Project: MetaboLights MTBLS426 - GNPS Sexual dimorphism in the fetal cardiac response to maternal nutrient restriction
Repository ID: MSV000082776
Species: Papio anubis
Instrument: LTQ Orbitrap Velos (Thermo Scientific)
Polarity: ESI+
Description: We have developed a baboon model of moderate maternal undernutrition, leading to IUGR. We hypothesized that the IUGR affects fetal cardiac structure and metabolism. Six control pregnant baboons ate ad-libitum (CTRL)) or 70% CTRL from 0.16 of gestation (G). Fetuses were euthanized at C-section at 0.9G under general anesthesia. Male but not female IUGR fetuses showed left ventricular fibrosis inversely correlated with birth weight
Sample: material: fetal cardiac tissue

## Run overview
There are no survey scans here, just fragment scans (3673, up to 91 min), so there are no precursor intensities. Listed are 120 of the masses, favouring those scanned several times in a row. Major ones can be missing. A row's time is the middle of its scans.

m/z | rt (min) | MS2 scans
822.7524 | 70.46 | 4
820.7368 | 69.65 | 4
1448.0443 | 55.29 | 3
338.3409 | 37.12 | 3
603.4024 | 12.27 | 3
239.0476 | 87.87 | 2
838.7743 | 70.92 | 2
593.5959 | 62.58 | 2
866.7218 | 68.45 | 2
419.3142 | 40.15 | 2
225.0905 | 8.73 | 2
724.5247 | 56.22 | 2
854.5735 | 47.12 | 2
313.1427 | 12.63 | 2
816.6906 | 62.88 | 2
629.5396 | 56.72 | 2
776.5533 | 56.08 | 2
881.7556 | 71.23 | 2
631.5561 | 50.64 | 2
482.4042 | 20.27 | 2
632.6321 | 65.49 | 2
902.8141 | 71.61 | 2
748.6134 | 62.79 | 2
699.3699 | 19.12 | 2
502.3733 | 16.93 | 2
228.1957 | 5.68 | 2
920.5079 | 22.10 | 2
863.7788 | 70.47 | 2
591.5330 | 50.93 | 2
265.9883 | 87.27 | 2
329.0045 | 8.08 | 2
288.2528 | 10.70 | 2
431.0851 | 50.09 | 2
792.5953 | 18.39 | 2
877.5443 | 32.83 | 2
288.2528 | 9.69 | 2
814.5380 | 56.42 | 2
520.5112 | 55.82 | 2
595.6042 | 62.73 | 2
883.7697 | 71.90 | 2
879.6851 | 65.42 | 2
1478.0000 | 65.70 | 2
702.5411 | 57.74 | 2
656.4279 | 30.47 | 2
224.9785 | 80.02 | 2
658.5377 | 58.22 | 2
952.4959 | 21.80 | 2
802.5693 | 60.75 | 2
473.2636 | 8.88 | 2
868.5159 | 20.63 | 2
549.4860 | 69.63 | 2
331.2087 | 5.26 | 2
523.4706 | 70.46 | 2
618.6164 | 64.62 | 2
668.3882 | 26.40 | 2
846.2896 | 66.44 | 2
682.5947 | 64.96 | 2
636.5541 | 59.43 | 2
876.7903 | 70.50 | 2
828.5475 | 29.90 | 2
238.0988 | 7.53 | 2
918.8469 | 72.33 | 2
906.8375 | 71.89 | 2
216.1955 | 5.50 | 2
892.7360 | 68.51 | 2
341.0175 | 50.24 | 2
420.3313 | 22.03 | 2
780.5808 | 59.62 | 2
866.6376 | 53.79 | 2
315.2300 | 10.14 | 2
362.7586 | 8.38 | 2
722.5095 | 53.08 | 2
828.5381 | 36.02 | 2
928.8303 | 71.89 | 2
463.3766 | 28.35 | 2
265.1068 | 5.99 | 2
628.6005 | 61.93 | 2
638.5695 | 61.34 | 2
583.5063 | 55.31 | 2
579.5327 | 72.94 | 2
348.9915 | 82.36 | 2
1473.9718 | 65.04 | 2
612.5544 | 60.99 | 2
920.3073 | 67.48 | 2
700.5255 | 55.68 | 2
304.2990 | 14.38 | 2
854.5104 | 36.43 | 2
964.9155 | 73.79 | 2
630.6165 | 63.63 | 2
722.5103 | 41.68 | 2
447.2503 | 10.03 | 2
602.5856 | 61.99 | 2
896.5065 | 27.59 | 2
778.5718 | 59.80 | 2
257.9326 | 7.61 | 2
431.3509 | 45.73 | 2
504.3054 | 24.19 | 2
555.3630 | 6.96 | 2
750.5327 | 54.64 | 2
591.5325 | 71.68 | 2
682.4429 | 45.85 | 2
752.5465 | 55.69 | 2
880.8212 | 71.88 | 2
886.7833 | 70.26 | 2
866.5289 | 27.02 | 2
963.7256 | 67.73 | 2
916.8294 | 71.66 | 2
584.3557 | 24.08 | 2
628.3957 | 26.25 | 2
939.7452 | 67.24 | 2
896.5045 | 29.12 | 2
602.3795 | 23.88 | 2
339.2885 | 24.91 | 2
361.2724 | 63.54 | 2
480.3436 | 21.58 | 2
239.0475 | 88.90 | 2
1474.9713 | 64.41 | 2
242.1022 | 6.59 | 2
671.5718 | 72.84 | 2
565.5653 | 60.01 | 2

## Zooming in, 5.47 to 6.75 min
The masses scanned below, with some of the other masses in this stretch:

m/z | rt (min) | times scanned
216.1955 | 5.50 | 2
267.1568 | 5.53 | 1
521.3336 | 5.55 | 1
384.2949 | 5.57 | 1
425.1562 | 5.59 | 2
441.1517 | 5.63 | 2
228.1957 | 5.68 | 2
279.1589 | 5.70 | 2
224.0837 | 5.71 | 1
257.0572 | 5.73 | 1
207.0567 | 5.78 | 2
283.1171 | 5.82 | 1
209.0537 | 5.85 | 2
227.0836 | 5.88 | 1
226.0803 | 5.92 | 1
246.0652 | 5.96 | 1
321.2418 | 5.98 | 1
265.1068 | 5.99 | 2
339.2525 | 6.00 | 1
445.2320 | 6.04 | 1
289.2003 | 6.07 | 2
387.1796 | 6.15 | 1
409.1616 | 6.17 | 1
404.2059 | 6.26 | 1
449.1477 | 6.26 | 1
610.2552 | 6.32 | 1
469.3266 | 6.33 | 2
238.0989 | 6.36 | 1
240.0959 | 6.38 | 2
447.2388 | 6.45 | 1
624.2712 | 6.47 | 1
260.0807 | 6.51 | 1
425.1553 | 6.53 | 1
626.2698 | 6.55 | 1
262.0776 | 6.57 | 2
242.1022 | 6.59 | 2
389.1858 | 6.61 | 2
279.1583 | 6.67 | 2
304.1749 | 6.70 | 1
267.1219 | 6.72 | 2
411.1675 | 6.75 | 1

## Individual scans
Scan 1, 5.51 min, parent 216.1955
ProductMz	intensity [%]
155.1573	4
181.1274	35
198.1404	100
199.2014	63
Ion formula probably C12H26NO2+. Some main peaks are unassigned, so the spectrum may be mixed.

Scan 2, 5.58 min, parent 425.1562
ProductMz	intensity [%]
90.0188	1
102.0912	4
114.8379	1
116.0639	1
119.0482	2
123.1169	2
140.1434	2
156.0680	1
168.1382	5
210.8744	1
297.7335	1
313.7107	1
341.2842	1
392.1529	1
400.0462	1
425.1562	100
Low-mass fragments fit 168.1382 C10H18NO+, 140.1434 C9H18N+, 123.1169 C9H15+, 102.0912 C5H12NO+.

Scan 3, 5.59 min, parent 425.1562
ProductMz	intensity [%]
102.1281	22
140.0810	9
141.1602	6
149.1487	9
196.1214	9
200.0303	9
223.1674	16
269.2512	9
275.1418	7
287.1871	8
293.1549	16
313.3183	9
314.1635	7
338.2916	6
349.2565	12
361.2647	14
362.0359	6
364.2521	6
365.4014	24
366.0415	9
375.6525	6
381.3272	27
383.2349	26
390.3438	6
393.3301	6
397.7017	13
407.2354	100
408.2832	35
Ion formula probably C22H26NaO7+. Some main peaks are unassigned, so the spectrum may be mixed.

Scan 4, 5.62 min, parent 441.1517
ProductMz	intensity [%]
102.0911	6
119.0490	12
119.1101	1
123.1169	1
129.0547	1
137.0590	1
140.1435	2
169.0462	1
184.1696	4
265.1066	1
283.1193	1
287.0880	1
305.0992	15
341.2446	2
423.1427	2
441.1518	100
Ion formula probably C22H26NaO8+.
Ranked candidates for C22H26O8 [M+Na]+: Cc1ccc(C(=O)OCC(O)C(O)C(O)C(O)COC(=O)c2ccc(C)cc2)cc1 (in silico) 0.13; O=C(Cc1ccccc1)OCC(O)C(O)C(O)C(O)COC(=O)Cc1ccccc1 0.04; not listed 0.83
Assigned peaks: m/z 119.0490 C8H7O+; m/z 123.1169 C9H15+; m/z 129.0547 C6H9O3+; m/z 137.0590 C8H9O2+; m/z 169.0462 C6H10NaO4+; m/z 265.1066 C14H17O5+; m/z 287.0880 C14H16NaO5+; m/z 305.0992 C14H18NaO6+; m/z 423.1427 C22H24NaO7+ loss of H2O; m/z 441.1518 precursor

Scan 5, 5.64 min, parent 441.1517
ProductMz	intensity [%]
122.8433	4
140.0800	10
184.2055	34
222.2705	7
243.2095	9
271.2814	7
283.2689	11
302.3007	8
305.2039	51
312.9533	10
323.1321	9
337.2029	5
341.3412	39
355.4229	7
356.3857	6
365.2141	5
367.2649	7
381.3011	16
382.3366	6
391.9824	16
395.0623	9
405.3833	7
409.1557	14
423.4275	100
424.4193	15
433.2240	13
Ion formula probably C22H26NaO8+. This scan alone may not settle the call. Some main peaks are unassigned, so the spectrum may be mixed.

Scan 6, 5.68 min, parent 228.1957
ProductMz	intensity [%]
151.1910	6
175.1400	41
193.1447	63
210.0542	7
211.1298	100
Composition C13H26NO2+; not identified further. This scan alone may not settle the call. Some main peaks are unassigned, so the spectrum may be mixed.

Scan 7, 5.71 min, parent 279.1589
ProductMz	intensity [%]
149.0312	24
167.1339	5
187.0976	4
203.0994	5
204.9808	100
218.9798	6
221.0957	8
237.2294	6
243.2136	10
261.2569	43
Ion formula probably C16H23O4+. This scan alone may not settle the call. Some main peaks are unassigned, so the spectrum may be mixed.

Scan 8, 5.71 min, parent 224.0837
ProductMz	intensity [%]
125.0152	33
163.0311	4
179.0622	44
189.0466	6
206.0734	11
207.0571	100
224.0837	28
C12H14ClNO, [M+H]+: Norketamine or an isomer (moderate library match). NC1(c2ccccc2Cl)CCCCC1=O. (Benzenoids > Benzene and substituted derivatives).
Assigned peaks: m/z 125.0152 C7H6Cl+ loss of C5H9NO; m/z 163.0311 C10H8Cl+ loss of C2H7NO; m/z 179.0622 C11H12Cl+ loss of CH3NO; m/z 189.0466 C12H10Cl+ loss of H2O + NH3; m/z 206.0734 C12H13ClN+ loss of H2O; m/z 207.0571 C12H12ClO+ loss of NH3; m/z 224.0837 precursor

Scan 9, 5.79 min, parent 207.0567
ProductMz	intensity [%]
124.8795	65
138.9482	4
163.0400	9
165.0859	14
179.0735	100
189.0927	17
Comes out with scan 8, and together they fit one molecule, C12H14ClNO, as [M+H]+ there and [M+H-NH3]+ here. That would make the ion C12H12ClO+.

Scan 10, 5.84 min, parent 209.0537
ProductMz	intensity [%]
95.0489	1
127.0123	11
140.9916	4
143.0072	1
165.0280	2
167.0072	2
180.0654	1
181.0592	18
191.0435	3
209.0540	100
Ion formula probably C12H12ClO+. What was isolated is the M+2 isotope of that ion.

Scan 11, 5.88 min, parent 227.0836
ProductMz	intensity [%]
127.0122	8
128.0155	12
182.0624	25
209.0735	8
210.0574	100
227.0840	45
Probably not a sample metabolite as such: iron adduct ion, FeC9H19N2O+.

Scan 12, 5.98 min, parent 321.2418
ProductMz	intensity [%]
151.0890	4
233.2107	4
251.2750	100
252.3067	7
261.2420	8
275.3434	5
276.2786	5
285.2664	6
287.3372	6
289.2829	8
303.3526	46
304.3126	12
Ion formula probably C20H33O3+. Some main peaks are unassigned, so the spectrum may be mixed.

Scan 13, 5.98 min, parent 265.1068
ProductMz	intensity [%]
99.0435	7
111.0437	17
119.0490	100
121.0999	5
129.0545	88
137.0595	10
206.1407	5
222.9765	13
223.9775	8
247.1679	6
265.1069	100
Ion formula probably C14H17O5+.
Ranked candidates for C14H16O5 [M+H]+: Cc1ccc(C(=O)OC2COC3C(O)COC23)cc1 0.35; Cc1ccccc1C(=O)OC1COC2C(O)COC12 (in silico) 0.03; not listed 0.62
Assigned peaks: m/z 99.0435 C5H7O2+; m/z 111.0437 C6H7O2+; m/z 119.0490 C8H7O+; m/z 129.0545 C6H9O3+; m/z 137.0595 C8H9O2+; m/z 265.1069 precursor

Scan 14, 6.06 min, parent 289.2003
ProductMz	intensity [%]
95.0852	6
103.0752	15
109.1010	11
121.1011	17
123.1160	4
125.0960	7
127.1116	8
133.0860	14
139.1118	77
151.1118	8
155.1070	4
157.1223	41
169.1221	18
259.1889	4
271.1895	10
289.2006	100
Composition C15H29O5+; not identified further.
Assigned peaks: m/z 95.0852 C7H11+; m/z 103.0752 C5H11O2+; m/z 109.1010 C8H13+; m/z 121.1011 C9H13+; m/z 123.1160 C9H15+; m/z 125.0960 C8H13O+; m/z 127.1116 C8H15O+; m/z 133.0860 C6H13O3+; m/z 139.1118 C9H15O+; m/z 151.1118 C10H15O+; m/z 155.1070 C9H15O2+; m/z 157.1223 C9H17O2+; m/z 169.1221 C10H17O2+; m/z 259.1889 C14H27O4+ loss of CH2O; m/z 271.1895 C15H27O4+ loss of H2O; m/z 289.2006 precursor

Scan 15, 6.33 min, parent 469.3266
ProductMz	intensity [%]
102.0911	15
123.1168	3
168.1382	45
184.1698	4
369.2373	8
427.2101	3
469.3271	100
Candidate ion formulas, none certain: C25H45N2O6+ 0.26. Low-mass fragments fit 168.1382 C10H18NO+, 123.1168 C9H15+.

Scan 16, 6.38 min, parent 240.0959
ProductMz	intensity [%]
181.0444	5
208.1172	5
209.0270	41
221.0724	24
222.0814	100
Ion formula probably C13H17ClNO+. What was isolated is the M+2 isotope of that ion.

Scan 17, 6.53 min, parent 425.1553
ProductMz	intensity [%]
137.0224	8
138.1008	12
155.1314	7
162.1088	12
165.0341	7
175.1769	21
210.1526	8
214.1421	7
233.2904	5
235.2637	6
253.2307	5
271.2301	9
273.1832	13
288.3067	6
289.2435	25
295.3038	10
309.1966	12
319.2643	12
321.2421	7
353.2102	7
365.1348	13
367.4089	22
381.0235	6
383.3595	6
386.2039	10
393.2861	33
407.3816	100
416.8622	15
Ion formula probably C22H26NaO7+. Some main peaks are unassigned, so the spectrum may be mixed.

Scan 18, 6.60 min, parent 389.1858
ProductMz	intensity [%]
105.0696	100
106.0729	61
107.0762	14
Candidate ion formulas, none certain: C24H25N2O3+ 0.31. Low-mass fragments fit 105.0696 C8H9+.

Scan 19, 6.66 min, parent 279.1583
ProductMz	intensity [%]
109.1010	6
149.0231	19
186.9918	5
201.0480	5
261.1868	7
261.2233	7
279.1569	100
Ion C16H23O4+, likely [M+H]+ of C16H22O4; structure open. Class: Benzene and substituted derivatives.
Assigned peaks: m/z 109.1010 C8H13+; m/z 149.0231 C8H5O3+; m/z 279.1569 precursor

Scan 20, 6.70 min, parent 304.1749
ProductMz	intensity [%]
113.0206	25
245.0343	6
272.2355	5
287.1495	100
Candidate ion formulas, none certain: C14H26NO6+ 0.53. Losses from the precursor: NH3 to 287.1495.

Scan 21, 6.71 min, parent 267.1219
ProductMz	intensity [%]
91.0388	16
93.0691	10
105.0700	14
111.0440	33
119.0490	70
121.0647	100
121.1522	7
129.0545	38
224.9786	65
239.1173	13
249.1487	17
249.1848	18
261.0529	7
Ion formula probably C14H19O5+.
Assigned peaks: m/z 91.0388 C3H7O3+; m/z 93.0691 C7H9+; m/z 105.0700 C8H9+; m/z 111.0440 C6H7O2+; m/z 119.0490 C8H7O+; m/z 121.0647 C8H9O+; m/z 129.0545 C6H9O3+

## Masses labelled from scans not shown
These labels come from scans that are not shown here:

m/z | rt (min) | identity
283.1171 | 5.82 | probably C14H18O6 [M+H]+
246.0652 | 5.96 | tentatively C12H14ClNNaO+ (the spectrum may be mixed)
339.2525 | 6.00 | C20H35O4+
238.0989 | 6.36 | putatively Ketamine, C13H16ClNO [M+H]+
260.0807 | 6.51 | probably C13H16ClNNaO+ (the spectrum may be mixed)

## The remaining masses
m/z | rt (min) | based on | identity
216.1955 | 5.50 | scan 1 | tentatively C12H26NO2+ (the spectrum may be mixed)
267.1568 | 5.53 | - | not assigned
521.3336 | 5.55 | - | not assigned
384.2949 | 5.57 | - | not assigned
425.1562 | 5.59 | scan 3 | tentatively C22H26NaO7+ (the spectrum may be mixed)
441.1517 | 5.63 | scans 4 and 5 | tentatively C22H26NaO8+
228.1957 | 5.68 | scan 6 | probably C13H26NO2+ (the spectrum may be mixed)
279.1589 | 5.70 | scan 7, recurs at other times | tentatively C16H23O4+ (the spectrum may be mixed) (perhaps background, or a peak's tail)
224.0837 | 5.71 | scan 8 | tentatively Norketamine or an isomer, C12H14ClNO [M+H]+
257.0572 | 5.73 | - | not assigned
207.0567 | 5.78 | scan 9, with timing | probably [M+H-NH3]+ of the molecule that gives 224.0837 (tentatively Norketamine or an isomer)
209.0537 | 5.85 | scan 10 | perhaps an isotope peak of C12H12ClO+
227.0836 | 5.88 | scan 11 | probably an iron adduct ion
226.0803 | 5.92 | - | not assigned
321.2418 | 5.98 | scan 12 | tentatively C20H33O3+ (the spectrum may be mixed)
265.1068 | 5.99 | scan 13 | tentatively C14H17O5+
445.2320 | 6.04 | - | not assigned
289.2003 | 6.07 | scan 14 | C15H29O5+
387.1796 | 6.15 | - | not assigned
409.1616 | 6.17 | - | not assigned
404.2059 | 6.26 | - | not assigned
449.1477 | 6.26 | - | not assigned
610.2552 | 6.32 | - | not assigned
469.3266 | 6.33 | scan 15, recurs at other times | not assigned (perhaps background, or a peak's tail)
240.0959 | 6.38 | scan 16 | perhaps an isotope peak of C13H17ClNO+
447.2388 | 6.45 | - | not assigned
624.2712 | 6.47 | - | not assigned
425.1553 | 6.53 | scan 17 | tentatively C22H26NaO7+ (the spectrum may be mixed)
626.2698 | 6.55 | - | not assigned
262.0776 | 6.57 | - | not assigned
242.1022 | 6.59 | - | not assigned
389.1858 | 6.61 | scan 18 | not assigned
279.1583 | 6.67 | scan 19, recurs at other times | probably C16H22O4 [M+H]+ (perhaps background, or a peak's tail)
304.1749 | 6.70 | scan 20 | not assigned
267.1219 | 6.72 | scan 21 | tentatively C14H19O5+
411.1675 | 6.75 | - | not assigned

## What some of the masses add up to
- At 5.71 min, 2 masses probably come from one molecule, tentatively Norketamine or an isomer (C12H14ClNO): 224.0837 [M+H]+ and 207.0567 [M+H-NH3]+.